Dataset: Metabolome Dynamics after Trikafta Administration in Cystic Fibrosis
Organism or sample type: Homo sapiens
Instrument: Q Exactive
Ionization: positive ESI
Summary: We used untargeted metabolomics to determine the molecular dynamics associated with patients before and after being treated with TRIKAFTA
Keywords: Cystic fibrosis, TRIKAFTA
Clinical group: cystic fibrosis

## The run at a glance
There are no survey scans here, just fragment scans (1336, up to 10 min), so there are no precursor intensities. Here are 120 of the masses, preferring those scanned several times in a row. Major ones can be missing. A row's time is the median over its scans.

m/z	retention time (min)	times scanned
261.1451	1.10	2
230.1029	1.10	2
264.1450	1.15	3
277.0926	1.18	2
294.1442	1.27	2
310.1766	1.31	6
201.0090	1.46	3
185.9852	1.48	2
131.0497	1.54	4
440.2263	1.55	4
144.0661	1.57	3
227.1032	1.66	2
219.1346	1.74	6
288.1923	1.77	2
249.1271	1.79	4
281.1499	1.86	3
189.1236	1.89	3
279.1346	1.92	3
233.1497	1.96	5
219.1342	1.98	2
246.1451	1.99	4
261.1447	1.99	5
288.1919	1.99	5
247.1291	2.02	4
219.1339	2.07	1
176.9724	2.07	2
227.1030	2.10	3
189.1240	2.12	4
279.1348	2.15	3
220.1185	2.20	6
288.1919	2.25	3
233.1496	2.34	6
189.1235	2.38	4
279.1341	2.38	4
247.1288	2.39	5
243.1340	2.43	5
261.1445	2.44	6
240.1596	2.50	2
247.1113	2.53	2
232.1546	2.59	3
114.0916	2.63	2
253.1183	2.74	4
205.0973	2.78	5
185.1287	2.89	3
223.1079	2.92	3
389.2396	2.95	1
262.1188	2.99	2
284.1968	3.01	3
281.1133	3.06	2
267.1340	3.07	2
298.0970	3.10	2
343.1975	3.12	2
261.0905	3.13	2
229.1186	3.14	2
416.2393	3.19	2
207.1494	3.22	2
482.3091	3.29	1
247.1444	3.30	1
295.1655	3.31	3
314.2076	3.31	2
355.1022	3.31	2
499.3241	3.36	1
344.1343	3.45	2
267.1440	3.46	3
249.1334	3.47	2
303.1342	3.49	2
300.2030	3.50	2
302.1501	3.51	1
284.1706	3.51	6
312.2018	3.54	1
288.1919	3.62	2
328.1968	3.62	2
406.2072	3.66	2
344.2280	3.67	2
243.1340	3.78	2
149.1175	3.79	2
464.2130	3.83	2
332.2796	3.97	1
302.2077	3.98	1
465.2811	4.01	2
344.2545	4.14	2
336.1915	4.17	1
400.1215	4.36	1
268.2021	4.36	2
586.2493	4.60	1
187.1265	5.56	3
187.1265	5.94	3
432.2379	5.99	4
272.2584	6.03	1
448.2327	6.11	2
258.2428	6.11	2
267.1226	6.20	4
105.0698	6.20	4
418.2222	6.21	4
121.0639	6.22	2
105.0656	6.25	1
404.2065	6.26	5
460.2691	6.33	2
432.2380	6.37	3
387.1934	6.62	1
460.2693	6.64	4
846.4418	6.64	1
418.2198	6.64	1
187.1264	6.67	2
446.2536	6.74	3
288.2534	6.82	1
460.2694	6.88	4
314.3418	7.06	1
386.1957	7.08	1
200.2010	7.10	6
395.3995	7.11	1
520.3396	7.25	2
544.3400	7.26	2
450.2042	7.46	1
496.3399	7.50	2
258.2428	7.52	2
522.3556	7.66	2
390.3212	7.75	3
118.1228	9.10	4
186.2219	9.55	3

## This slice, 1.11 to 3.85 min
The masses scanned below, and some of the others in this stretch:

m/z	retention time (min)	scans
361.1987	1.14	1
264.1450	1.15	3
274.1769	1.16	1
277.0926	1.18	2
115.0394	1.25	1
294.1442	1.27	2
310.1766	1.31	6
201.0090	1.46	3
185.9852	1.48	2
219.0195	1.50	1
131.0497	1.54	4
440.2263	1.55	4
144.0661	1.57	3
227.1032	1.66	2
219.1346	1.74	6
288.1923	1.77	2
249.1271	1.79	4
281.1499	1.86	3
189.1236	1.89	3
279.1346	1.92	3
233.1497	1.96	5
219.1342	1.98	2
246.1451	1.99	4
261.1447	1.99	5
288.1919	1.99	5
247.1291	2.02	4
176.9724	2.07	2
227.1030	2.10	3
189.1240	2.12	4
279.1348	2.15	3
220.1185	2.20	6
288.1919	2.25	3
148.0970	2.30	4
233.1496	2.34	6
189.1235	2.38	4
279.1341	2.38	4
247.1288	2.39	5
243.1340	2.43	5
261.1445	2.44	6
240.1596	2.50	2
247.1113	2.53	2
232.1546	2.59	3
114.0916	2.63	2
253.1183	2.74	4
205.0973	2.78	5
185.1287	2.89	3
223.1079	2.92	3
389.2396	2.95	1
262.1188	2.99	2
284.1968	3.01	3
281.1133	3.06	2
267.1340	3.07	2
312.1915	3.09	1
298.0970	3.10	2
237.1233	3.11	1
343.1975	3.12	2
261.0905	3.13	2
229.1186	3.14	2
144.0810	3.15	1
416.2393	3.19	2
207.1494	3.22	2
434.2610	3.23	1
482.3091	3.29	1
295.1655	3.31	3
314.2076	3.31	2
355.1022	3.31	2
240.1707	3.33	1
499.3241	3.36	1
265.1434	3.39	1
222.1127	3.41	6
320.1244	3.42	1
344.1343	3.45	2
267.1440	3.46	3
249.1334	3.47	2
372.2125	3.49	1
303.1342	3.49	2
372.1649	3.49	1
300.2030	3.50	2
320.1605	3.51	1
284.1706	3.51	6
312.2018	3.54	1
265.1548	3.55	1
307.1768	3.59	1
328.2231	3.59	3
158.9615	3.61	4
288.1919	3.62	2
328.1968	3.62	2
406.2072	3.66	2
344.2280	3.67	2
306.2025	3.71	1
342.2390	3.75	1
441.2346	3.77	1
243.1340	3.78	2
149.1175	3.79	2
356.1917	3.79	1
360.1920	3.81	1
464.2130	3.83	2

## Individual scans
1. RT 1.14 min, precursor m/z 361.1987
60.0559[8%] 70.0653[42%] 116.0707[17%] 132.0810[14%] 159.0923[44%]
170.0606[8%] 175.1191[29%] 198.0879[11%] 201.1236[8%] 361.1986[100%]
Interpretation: [M+H]+ of C17H24N6O3; a weak lead is tryptophylarginine, NC(N)=NCCCC(NC(=O)C(N)Cc1c[nH]c2ccccc12)C(=O)O or something close to it. Confidence 0.51. Likely class: Carboxylic acids and derivatives.
Peak formulas, by exact mass: 361.1986 = C17H25N6O3+ (precursor); 201.1236 = C9H17N2O3+; 198.0879 = C8H12N3O3+; 175.1191 = C6H15N4O2+; 170.0606 = C11H8NO+; 159.0923 = C10H11N2+; 132.0810 = C9H10N+; 116.0707 = C5H10NO2+; 70.0653 = C4H8N+

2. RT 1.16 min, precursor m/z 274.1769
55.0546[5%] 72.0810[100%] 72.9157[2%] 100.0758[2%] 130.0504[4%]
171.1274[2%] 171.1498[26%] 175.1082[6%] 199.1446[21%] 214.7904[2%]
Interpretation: [M+H]+ of C12H23N3O4; a weak lead is Val-Val-Gly, CC(C)C(N)C(=O)NC(C(=O)NCC(=O)O)C(C)C or something close to it. Confidence 0.59.
Peak formulas, by exact mass: 199.1446 = C10H19N2O2+ (C2H5NO2 lost); 175.1082 = C7H15N2O3+ (C5H9NO lost); 171.1498 = C9H19N2O+; 130.0504 = C5H8NO3+; 72.0810 = C4H10N+; 55.0546 = C4H7+

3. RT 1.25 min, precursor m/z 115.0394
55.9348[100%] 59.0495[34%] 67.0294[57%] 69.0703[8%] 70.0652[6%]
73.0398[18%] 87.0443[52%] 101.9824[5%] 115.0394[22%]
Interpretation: Precursor loses CO to 87.0443. Fragments with one fitting formula: 87.0443 C4H7O2+, 73.0398 C2H5N2O+, 67.0294 C3H3N2+, 59.0495 C3H7O+. Formula: undetermined. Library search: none.

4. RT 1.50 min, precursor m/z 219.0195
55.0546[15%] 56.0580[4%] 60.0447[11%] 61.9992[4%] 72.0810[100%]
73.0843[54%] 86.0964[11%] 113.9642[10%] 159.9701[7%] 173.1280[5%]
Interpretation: Reads as inorganic or metal-containing ion. A better scan would help confirm this. Confidence 0.77.

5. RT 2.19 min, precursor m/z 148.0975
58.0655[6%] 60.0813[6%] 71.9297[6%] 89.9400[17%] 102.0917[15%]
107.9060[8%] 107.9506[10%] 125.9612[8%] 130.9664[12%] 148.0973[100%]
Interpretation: The ion is C6H14NO3+. A better scan would help confirm this.

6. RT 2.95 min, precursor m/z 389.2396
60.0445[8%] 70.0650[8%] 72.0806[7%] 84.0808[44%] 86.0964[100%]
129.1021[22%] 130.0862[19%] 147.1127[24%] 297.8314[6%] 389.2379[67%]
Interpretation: C17H33N4O6+; most likely C17H32N4O6 as [M+H]+. No structure assigned. Confidence 0.98. Likely class: Polypeptides.
Peak formulas, by exact mass: 389.2379 = C17H33N4O6+ (precursor); 147.1127 = C6H15N2O2+; 130.0862 = C6H12NO2+; 129.1021 = C6H13N2O+; 86.0964 = C5H12N+; 84.0808 = C5H10N+; 72.0806 = C4H10N+; 70.0650 = C4H8N+; 60.0445 = C2H6NO+

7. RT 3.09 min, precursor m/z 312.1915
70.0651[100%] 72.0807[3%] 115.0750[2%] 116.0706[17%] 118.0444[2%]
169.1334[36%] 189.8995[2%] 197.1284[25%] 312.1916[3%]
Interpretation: [M+H]+ of C15H25N3O4; a weak lead is Pro-Val-Pro, CC(C)C(NC(=O)C1CCCN1)C(=O)N1CCCC1C(=O)O or something close to it. Confidence 0.64. Likely class: Carboxylic acids and derivatives.
Peak formulas, by exact mass: 312.1916 = C15H26N3O4+ (precursor); 197.1284 = C10H17N2O2+; 169.1334 = C9H17N2O+; 116.0706 = C5H10NO2+; 70.0651 = C4H8N+

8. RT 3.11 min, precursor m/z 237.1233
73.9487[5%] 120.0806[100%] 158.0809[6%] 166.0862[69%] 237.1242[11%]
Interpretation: [M+H]+ of C12H16N2O3; a weak lead is Ala-phe, CC(N)C(=O)NC(Cc1ccccc1)C(=O)O or something close to it. Confidence 0.52. Likely class: Carboxylic acids and derivatives.
Peak formulas, by exact mass: 237.1242 = C12H17N2O3+ (precursor); 166.0862 = C9H12NO2+ (C3H5NO lost); 158.0809 = C7H12NO3+ (C5H5N lost); 120.0806 = C8H10N+

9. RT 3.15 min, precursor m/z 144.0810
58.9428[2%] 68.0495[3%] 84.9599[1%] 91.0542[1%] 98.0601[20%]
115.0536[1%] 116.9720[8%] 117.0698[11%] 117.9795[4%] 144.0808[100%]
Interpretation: The ion is C10H10N+.

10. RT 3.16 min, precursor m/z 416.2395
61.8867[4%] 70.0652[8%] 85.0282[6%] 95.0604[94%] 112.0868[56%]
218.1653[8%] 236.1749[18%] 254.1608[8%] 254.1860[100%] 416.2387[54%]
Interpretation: C19H34N3O7+; most likely C19H33N3O7 as [M+H]+. No structure assigned. Confidence 0.79.
Peak formulas, by exact mass: 416.2387 = C19H34N3O7+ (precursor); 254.1860 = C13H24N3O2+; 236.1749 = C13H22N3O+; 218.1653 = C13H20N3+; 112.0868 = C5H10N3+; 95.0604 = C5H7N2+; 85.0282 = C4H5O2+; 70.0652 = C4H8N+

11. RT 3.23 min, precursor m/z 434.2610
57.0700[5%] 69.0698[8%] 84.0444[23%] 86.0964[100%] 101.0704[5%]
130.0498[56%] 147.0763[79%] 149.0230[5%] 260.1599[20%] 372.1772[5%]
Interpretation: Best ion formula, uncertain: C18H36N5O7+. Confidence 0.66.
Peak formulas, by exact mass: 260.1599 = C11H22N3O4+; 149.0230 = C8H5O3+; 147.0763 = C5H11N2O3+; 130.0498 = C5H8NO3+; 101.0704 = C4H9N2O+; 86.0964 = C5H12N+; 84.0444 = C4H6NO+; 69.0698 = C5H9+; 57.0700 = C4H9+

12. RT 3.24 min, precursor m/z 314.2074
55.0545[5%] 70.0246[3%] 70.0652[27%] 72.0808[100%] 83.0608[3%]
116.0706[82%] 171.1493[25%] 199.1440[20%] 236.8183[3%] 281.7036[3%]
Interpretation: [M+H]+ of C15H27N3O4; a weak lead is Val-Val-Pro, CC(C)C(N)C(=O)NC(C(=O)N1CCCC1C(=O)O)C(C)C or something close to it. Confidence 0.61. Likely class: Carboxylic acids and derivatives.
Peak formulas, by exact mass: 199.1440 = C10H19N2O2+; 171.1493 = C9H19N2O+; 116.0706 = C5H10NO2+; 72.0808 = C4H10N+; 70.0652 = C4H8N+; 55.0545 = C4H7+

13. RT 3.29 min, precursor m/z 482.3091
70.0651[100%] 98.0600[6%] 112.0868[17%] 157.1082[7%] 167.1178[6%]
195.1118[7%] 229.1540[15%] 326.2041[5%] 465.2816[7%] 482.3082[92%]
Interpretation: Fragments with one fitting formula: 167.1178 C9H15N2O+, 157.1082 C6H13N4O+, 112.0868 C5H10N3+, 98.0600 C5H8NO+, 70.0651 C4H8N+. Often a marker: 70.0651 (proline immonium); isomers are possible. Formula: undetermined. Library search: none.

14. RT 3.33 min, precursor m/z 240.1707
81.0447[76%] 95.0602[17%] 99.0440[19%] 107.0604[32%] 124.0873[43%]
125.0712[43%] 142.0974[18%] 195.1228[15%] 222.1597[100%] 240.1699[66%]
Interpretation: Likely CCCCCC(=O)NC(CO)Cc1cnc[nH]1 (C12H21N3O2, [M+H]+). Confidence 0.72. Likely class: Fatty Acyls.
Possible structures for C12H21N3O2 [M+H]+ (probability): 72% CCCCCC(=O)NC(CO)Cc1cnc[nH]1; 28% other
Peak formulas, by exact mass: 240.1699 = C12H22N3O2+ (precursor); 222.1597 = C12H20N3O+ (H2O lost); 142.0974 = C6H12N3O+ (*NC(CO)Cc1cnc[nH]1); 125.0712 = C6H9N2O+ (*C(CO)Cc1cnc[nH]1); 124.0873 = C6H10N3+; 107.0604 = C6H7N2+; 99.0440 = C5H7O2+; 95.0602 = C5H7N2+; 81.0447 = C4H5N2+ (*Cc1cnc[nH]1)

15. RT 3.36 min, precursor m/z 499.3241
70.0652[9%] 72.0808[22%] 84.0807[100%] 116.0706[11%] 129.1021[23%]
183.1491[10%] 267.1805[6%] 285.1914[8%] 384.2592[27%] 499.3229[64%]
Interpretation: Best ion formula, uncertain: C23H43N6O6+. Confidence 0.52.
Peak formulas, by exact mass: 499.3229 = C23H43N6O6+ (precursor); 384.2592 = C18H34N5O4+; 285.1914 = C13H25N4O3+; 183.1491 = C10H19N2O+; 129.1021 = C6H13N2O+; 116.0706 = C5H10NO2+; 84.0807 = C5H10N+; 72.0808 = C4H10N+; 70.0652 = C4H8N+

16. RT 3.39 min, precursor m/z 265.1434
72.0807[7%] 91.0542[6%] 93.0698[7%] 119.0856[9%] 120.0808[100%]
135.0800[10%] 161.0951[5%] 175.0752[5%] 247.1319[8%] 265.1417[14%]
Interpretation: Fragments with one fitting formula: 120.0808 C8H10N+, 119.0856 C9H11+, 93.0698 C7H9+, 91.0542 C7H7+, 72.0807 C4H10N+. Often a marker: 120.0808 (phenylalanine immonium); isomers are possible. Formula: undetermined. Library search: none.

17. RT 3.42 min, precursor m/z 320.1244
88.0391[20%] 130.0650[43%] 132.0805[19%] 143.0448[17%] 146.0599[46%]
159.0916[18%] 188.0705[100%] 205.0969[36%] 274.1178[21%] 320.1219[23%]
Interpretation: [M+H]+ of C15H17N3O5; a weak lead is aspartyltryptophan, NC(CC(=O)O)C(=O)NC(Cc1c[nH]c2ccccc12)C(=O)O or something close to it. Confidence 0.60. Likely class: Carboxylic acids and derivatives.
Peak formulas, by exact mass: 320.1219 = C15H18N3O5+ (precursor); 274.1178 = C14H16N3O3+ (CH2O2 lost); 205.0969 = C11H13N2O2+; 188.0705 = C11H10NO2+; 159.0916 = C10H11N2+; 146.0599 = C9H8NO+; 143.0448 = C5H7N2O3+; 132.0805 = C9H10N+; 130.0650 = C9H8N+; 88.0391 = C3H6NO2+

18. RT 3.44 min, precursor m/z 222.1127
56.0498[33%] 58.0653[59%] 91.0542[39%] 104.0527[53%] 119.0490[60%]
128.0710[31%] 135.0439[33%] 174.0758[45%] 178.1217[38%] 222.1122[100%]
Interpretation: Best ion formula, uncertain: C12H16NO3+. Confidence 0.59.
Peak formulas, by exact mass: 222.1122 = C12H16NO3+ (precursor); 178.1217 = C11H16NO+ (CO2 lost); 135.0439 = C8H7O2+ (C4H9NO lost); 128.0710 = C6H10NO2+ (C6H6O lost); 119.0490 = C8H7O+; 91.0542 = C7H7+; 58.0653 = C3H8N+; 56.0498 = C3H6N+

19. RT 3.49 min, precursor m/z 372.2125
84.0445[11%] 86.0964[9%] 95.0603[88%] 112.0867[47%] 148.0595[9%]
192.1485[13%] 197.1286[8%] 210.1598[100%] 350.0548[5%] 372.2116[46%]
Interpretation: C17H30N3O6+; most likely C17H29N3O6 as [M+H]+. No structure assigned. Confidence 0.79.
Possible structures for C17H29N3O6 [M+H]+ (probability): 13% CCCCCC(=O)NCCc1cncn1C1OC(CO)C(O)C(O)C1O (in silico); 87% other
Peak formulas, by exact mass: 372.2116 = C17H30N3O6+ (precursor); 210.1598 = C11H20N3O+; 197.1286 = C10H17N2O2+; 192.1485 = C11H18N3+; 148.0595 = C5H10NO4+; 112.0867 = C5H10N3+; 95.0603 = C5H7N2+; 86.0964 = C5H12N+; 84.0445 = C4H6NO+

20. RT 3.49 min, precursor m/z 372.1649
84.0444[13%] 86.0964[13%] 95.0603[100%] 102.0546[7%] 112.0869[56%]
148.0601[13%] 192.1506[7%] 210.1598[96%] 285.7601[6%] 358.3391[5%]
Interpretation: Fragments with one fitting formula: 112.0869 C5H10N3+, 102.0546 C4H8NO2+, 95.0603 C5H7N2+, 86.0964 C5H12N+, 84.0444 C4H6NO+. Formula: undetermined. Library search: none.

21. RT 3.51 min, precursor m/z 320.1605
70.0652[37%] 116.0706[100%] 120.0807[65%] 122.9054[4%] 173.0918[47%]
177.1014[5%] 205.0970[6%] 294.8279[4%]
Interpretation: Likely Phe-Gly-Pro, NC(Cc1ccccc1)C(=O)NCC(=O)N1CCCC1C(=O)O or a close isomer (C16H21N3O4, [M+H]+). Confidence 0.75. Likely class: Carboxylic acids and derivatives.
Peak formulas, by exact mass: 205.0970 = C11H13N2O2+; 177.1014 = C10H13N2O+; 173.0918 = C7H13N2O3+; 120.0807 = C8H10N+; 116.0706 = C5H10NO2+; 70.0652 = C4H8N+

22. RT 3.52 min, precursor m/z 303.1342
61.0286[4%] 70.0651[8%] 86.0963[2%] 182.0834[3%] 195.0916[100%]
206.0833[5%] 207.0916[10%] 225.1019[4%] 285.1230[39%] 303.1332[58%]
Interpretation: Tentatively Aspergillspin B, OCC(O)C(O)CC(O)c1nccc2c1[nH]c1ccccc12 (C16H18N2O4, [M+H]+). Confidence 0.68.
Possible structures for C16H18N2O4 [M+H]+ (probability): 68% Aspergillspin B, OCC(O)C(O)CC(O)c1nccc2c1[nH]c1ccccc12; 32% other
Peak formulas, by exact mass: 303.1332 = C16H19N2O4+ (precursor); 285.1230 = C16H17N2O3+ (H2O lost); 207.0916 = C14H11N2+; 195.0916 = C13H11N2+; 70.0651 = C4H8N+; 61.0286 = C2H5O2+

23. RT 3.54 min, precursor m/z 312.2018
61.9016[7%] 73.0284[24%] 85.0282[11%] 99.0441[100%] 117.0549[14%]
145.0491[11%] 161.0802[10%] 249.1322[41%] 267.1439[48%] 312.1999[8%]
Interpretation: [M+NH4]+ of C13H26O7; a weak lead is CCOC(=O)CCOCCOCCOCCOCCO or something close to it. Confidence 0.51. Likely class: Carboxylic acids and derivatives.
Possible structures for C13H26O7 [M+NH4]+ (probability): 35% CCOC(=O)CCOCCOCCOCCOCCO; 24% CCOCCOCCOCCOCCOCCC(=O)O; 41% other
Peak formulas, by exact mass: 312.1999 = C13H30NO7+ (precursor); 267.1439 = C11H23O7+ (C2H7N lost); 249.1322 = C11H21O6+; 161.0802 = C7H13O4+; 145.0491 = C6H9O4+; 117.0549 = C5H9O3+; 99.0441 = C5H7O2+; 85.0282 = C4H5O2+; 73.0284 = C3H5O2+

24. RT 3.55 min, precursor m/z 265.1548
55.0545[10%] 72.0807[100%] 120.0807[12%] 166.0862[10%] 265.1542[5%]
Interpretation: Likely Valylphenylalanine, CC(C)C(N)C(=O)NC(Cc1ccccc1)C(=O)O or a close isomer (C14H20N2O3, [M+H]+). Confidence 0.77. Likely class: Carboxylic acids and derivatives.
Peak formulas, by exact mass: 265.1542 = C14H21N2O3+ (precursor); 166.0862 = C9H12NO2+ (C5H9NO lost); 120.0807 = C8H10N+; 72.0807 = C4H10N+; 55.0545 = C4H7+

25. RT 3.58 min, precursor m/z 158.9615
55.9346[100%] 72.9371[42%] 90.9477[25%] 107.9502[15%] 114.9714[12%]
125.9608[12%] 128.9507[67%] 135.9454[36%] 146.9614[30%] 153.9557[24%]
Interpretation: Reads as salt cluster ion. Confidence 0.80.

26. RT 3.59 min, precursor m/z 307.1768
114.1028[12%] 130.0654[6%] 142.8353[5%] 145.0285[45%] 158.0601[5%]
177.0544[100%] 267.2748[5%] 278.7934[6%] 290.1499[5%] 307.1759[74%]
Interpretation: Likely Feruloyl agmatine, COc1cc(C=CC(=O)NCCCCNC(=N)N)ccc1O (C15H22N4O3, [M+H]+). Confidence 0.75. Likely class: Cinnamic acids and derivatives.
Possible structures for C15H22N4O3 [M+H]+ (probability): 75% Feruloyl agmatine, COc1cc(C=CC(=O)NCCCCNC(=N)N)ccc1O; 25% other
Peak formulas, by exact mass: 307.1759 = C15H23N4O3+ (precursor); 290.1499 = C15H20N3O3+ (NH3 lost); 177.0544 = C10H9O3+ feruloyl acylium; 158.0601 = C10H8NO+; 145.0285 = C9H5O2+; 130.0654 = C9H8N+; 114.1028 = C5H12N3+ (*CCCCNC(=N)N)

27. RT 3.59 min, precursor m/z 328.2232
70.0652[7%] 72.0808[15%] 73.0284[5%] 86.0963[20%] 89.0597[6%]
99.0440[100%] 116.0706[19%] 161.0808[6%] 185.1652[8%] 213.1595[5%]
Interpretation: Best ion formula, uncertain: C16H30N3O4+. Confidence 0.80.
Possible structures for C16H29N3O4 [M+H]+ (probability): 18% Leu-Val-Pro, CC(C)CC(N)C(=O)NC(C(=O)N1CCCC1C(=O)O)C(C)C; 11% Ile-Val-Pro, CCC(C)C(N)C(=O)NC(C(=O)N1CCCC1C(=O)O)C(C)C; 6% Val-Ile-Pro, CCC(C)C(NC(=O)C(N)C(C)C)C(=O)N1CCCC1C(=O)O; 5% Val-Leu-Pro, CC(C)CC(NC(=O)C(N)C(C)C)C(=O)N1CCCC1C(=O)O; 60% other
Peak formulas, by exact mass: 213.1595 = C11H21N2O2+; 185.1652 = C10H21N2O+; 161.0808 = C7H13O4+; 116.0706 = C5H10NO2+; 99.0440 = C5H7O2+; 86.0963 = C5H12N+; 73.0284 = C3H5O2+; 72.0808 = C4H10N+; 70.0652 = C4H8N+

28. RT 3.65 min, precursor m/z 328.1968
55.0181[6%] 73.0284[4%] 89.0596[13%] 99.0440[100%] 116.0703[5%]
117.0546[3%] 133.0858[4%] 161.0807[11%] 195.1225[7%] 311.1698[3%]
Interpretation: Tentatively O=C(O)CCOCCOCCOCCOCCOCCO (C13H26O8, [M+NH4]+). Confidence 0.58. Likely class: Carboxylic acids and derivatives.
Possible structures for C13H26O8 [M+NH4]+ (probability): 58% O=C(O)CCOCCOCCOCCOCCOCCO; 42% other
Peak formulas, by exact mass: 195.1225 = C8H19O5+; 161.0807 = C7H13O4+; 133.0858 = C6H13O3+; 99.0440 = C5H7O2+; 89.0596 = C4H9O2+; 73.0284 = C3H5O2+; 55.0181 = C3H3O+

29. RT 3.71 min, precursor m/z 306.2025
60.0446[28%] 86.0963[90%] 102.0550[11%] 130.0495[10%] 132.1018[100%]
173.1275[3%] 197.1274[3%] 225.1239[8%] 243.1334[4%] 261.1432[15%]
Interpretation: Best ion formula, uncertain: C13H28N3O5+. Confidence 0.63.
Peak formulas, by exact mass: 243.1334 = C11H19N2O4+; 225.1239 = C11H17N2O3+; 132.1018 = C6H14NO2+; 130.0495 = C5H8NO3+; 102.0550 = C4H8NO2+; 86.0963 = C5H12N+; 60.0446 = C2H6NO+

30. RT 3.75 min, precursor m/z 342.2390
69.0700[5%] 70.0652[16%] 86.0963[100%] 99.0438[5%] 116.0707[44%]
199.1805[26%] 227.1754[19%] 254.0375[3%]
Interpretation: [M+H]+ of C17H31N3O4; a weak lead is Ile-Ile-Pro, CCC(C)C(N)C(=O)NC(C(=O)N1CCCC1C(=O)O)C(C)CC or something close to it. Confidence 0.53. Likely class: Carboxylic acids and derivatives.
Possible structures for C17H31N3O4 [M+H]+ (probability): 25% Ile-Ile-Pro, CCC(C)C(N)C(=O)NC(C(=O)N1CCCC1C(=O)O)C(C)CC; 8% Ile-Leu-Pro, CCC(C)C(N)C(=O)NC(CC(C)C)C(=O)N1CCCC1C(=O)O; 5% Leu-Ile-Pro, CCC(C)C(NC(=O)C(N)CC(C)C)C(=O)N1CCCC1C(=O)O; 5% Leu-Leu-Pro, CC(C)CC(N)C(=O)NC(CC(C)C)C(=O)N1CCCC1C(=O)O; 57% other
Peak formulas, by exact mass: 227.1754 = C12H23N2O2+; 199.1805 = C11H23N2O+; 116.0707 = C5H10NO2+; 99.0438 = C5H7O2+; 86.0963 = C5H12N+; 70.0652 = C4H8N+; 69.0700 = C5H9+

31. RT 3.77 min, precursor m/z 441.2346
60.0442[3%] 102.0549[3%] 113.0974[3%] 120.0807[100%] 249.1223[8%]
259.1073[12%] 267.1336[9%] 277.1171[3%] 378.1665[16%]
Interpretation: Best ion formula, uncertain: C20H33N4O7+. This ion alone may not settle the call. Confidence 0.80.
Peak formulas, by exact mass: 378.1665 = C18H24N3O6+; 267.1336 = C13H19N2O4+; 249.1223 = C13H17N2O3+; 120.0807 = C8H10N+

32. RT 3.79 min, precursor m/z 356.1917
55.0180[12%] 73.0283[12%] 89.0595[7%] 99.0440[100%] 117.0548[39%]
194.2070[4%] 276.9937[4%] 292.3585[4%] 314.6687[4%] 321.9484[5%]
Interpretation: Tentatively O=C(O)CCOCCOCCOCCOCCOCCC(=O)O (C14H26O9, [M+NH4]+). Confidence 0.51. Likely class: Carboxylic acids and derivatives.
Possible structures for C14H26O9 [M+NH4]+ (probability): 51% O=C(O)CCOCCOCCOCCOCCOCCC(=O)O; 49% other
Peak formulas, by exact mass: 117.0548 = C5H9O3+; 99.0440 = C5H7O2+; 89.0595 = C4H9O2+; 73.0283 = C3H5O2+; 55.0180 = C3H3O+

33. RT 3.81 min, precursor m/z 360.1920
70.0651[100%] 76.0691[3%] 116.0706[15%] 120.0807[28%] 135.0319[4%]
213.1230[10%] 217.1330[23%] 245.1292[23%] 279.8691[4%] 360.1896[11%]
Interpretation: Likely Phe-Pro-Pro, NC(Cc1ccccc1)C(=O)N1CCCC1C(=O)N1CCCC1C(=O)O or a close isomer (C19H25N3O4, [M+H]+). Confidence 0.73. Likely class: Polypeptides.
Peak formulas, by exact mass: 360.1896 = C19H26N3O4+ (precursor); 245.1292 = C14H17N2O2+; 217.1330 = C13H17N2O+; 213.1230 = C10H17N2O3+; 120.0807 = C8H10N+; 116.0706 = C5H10NO2+; 70.0651 = C4H8N+

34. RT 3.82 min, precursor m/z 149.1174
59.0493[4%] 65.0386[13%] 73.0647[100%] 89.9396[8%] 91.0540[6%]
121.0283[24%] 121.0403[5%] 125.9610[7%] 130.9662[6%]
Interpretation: C7H17O3+; most likely C7H16O3 as [M+H]+. No structure assigned. Confidence 0.76. Likely class: Organooxygen compounds.
Peak formulas, by exact mass: 73.0647 = C4H9O+ (C3H8O2 lost); 65.0386 = C5H5+

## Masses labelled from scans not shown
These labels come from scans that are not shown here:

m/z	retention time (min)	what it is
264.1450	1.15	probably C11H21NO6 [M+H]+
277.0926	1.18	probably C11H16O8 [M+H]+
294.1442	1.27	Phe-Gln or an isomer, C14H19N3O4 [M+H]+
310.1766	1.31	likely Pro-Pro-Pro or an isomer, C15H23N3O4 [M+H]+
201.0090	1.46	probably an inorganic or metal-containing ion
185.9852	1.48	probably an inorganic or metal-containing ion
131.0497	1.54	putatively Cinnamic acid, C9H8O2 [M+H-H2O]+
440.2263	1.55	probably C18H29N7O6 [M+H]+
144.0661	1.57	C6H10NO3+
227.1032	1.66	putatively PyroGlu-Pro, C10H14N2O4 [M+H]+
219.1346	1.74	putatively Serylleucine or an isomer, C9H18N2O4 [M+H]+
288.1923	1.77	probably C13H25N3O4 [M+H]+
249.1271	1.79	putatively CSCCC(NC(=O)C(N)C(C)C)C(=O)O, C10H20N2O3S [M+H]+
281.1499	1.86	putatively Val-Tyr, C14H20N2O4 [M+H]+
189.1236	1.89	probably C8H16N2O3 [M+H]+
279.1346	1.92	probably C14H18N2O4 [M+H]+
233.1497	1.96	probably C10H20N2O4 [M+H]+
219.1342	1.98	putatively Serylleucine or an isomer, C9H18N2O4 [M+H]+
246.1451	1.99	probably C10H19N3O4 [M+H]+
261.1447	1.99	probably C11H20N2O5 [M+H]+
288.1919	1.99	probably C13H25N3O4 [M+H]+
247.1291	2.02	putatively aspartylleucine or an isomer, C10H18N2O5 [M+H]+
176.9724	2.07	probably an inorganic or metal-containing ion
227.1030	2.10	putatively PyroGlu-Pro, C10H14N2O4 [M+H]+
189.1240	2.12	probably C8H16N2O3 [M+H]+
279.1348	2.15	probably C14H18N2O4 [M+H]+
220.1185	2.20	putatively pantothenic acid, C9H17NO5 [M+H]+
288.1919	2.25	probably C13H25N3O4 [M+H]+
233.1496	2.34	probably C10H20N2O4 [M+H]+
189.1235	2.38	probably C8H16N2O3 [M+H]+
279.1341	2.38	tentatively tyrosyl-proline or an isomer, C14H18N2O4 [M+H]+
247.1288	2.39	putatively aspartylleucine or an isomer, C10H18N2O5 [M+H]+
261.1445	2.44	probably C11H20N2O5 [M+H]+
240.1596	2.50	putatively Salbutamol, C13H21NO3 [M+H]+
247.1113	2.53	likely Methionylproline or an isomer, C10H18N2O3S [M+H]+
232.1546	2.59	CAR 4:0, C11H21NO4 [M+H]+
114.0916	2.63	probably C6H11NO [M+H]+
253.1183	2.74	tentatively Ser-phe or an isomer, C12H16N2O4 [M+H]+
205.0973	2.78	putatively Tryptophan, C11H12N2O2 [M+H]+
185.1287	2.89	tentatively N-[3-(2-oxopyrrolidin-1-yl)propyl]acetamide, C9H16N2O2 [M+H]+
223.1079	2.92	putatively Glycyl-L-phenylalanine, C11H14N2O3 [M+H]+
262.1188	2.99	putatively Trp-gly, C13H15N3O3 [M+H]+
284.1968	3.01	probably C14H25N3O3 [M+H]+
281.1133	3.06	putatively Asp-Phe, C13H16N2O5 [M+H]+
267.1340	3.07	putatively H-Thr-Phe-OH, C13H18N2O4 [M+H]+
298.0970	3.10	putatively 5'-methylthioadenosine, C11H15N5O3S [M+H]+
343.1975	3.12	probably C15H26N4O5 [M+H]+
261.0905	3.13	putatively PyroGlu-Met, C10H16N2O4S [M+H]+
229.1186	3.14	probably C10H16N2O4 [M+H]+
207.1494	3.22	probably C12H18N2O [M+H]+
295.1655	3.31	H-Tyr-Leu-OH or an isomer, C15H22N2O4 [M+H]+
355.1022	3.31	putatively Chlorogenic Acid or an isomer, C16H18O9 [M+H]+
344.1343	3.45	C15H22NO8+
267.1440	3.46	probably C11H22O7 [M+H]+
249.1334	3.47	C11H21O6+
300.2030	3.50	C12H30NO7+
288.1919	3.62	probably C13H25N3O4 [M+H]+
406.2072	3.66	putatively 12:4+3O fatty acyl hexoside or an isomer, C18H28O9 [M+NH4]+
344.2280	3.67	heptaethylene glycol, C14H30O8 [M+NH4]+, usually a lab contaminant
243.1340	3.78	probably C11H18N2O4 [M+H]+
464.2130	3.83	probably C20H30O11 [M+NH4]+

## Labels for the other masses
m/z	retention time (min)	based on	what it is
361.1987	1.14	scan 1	tentatively tryptophylarginine or an isomer, C17H24N6O3 [M+H]+
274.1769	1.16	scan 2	tentatively Val-Val-Gly or an isomer, C12H23N3O4 [M+H]+
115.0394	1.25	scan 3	unlabelled
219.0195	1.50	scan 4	probably an inorganic or metal-containing ion
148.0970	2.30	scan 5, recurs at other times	probably C6H14NO3+ (perhaps background, or a peak's tail)
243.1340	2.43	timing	probably [M+H-H2O]+ of the molecule that gives 261.1445 (C11H20N2O5)
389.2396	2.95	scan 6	probably C17H32N4O6 [M+H]+
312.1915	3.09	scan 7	tentatively Pro-Val-Pro or an isomer, C15H25N3O4 [M+H]+
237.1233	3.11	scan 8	tentatively Ala-phe or an isomer, C12H16N2O3 [M+H]+
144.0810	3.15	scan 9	probably C10H10N+
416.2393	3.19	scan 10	probably C19H33N3O7 [M+H]+
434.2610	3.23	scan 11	tentatively C18H36N5O7+
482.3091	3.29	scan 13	unlabelled
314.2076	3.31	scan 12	tentatively Val-Val-Pro or an isomer, C15H27N3O4 [M+H]+
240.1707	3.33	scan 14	likely CCCCCC(=O)NC(CO)Cc1cnc[nH]1, C12H21N3O2 [M+H]+
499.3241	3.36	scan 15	tentatively C23H43N6O6+
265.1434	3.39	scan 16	unlabelled
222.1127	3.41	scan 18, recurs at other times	tentatively C12H16NO3+ (perhaps background, or a peak's tail)
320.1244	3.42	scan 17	tentatively aspartyltryptophan or an isomer, C15H17N3O5 [M+H]+
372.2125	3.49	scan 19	probably C17H29N3O6 [M+H]+
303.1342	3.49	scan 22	tentatively Aspergillspin B, C16H18N2O4 [M+H]+
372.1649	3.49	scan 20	unlabelled
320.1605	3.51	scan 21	likely Phe-Gly-Pro or an isomer, C16H21N3O4 [M+H]+
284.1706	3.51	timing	probably [M+NH4]+ of the molecule that gives 267.1440 (C11H22O7)
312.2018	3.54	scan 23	tentatively CCOC(=O)CCOCCOCCOCCOCCO or an isomer, C13H26O7 [M+NH4]+, usually a lab contaminant
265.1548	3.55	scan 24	likely Valylphenylalanine or an isomer, C14H20N2O3 [M+H]+
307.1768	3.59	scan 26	likely Feruloyl agmatine, C15H22N4O3 [M+H]+
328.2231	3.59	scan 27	tentatively C16H30N3O4+
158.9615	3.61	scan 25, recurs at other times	probably a salt cluster ion (perhaps background, or a peak's tail)
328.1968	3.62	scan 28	tentatively O=C(O)CCOCCOCCOCCOCCOCCO, C13H26O8 [M+NH4]+, usually a lab contaminant
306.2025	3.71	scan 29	tentatively C13H28N3O5+
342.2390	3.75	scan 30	tentatively Ile-Ile-Pro or an isomer, C17H31N3O4 [M+H]+
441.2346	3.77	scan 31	tentatively C20H33N4O7+
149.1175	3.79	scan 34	probably C7H16O3 [M+H]+
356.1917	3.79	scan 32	tentatively O=C(O)CCOCCOCCOCCOCCOCCC(=O)O, C14H26O9 [M+NH4]+, usually a lab contaminant
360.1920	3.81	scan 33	likely Phe-Pro-Pro or an isomer, C19H25N3O4 [M+H]+

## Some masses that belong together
- At 2.44 min, 2 masses probably come from one molecule, C11H20N2O5: 261.1445 [M+H]+ and 243.1340 [M+H-H2O]+.
- At 3.46 min, 2 masses probably come from one molecule, C11H22O7: 267.1440 [M+H]+ and 284.1706 [M+NH4]+.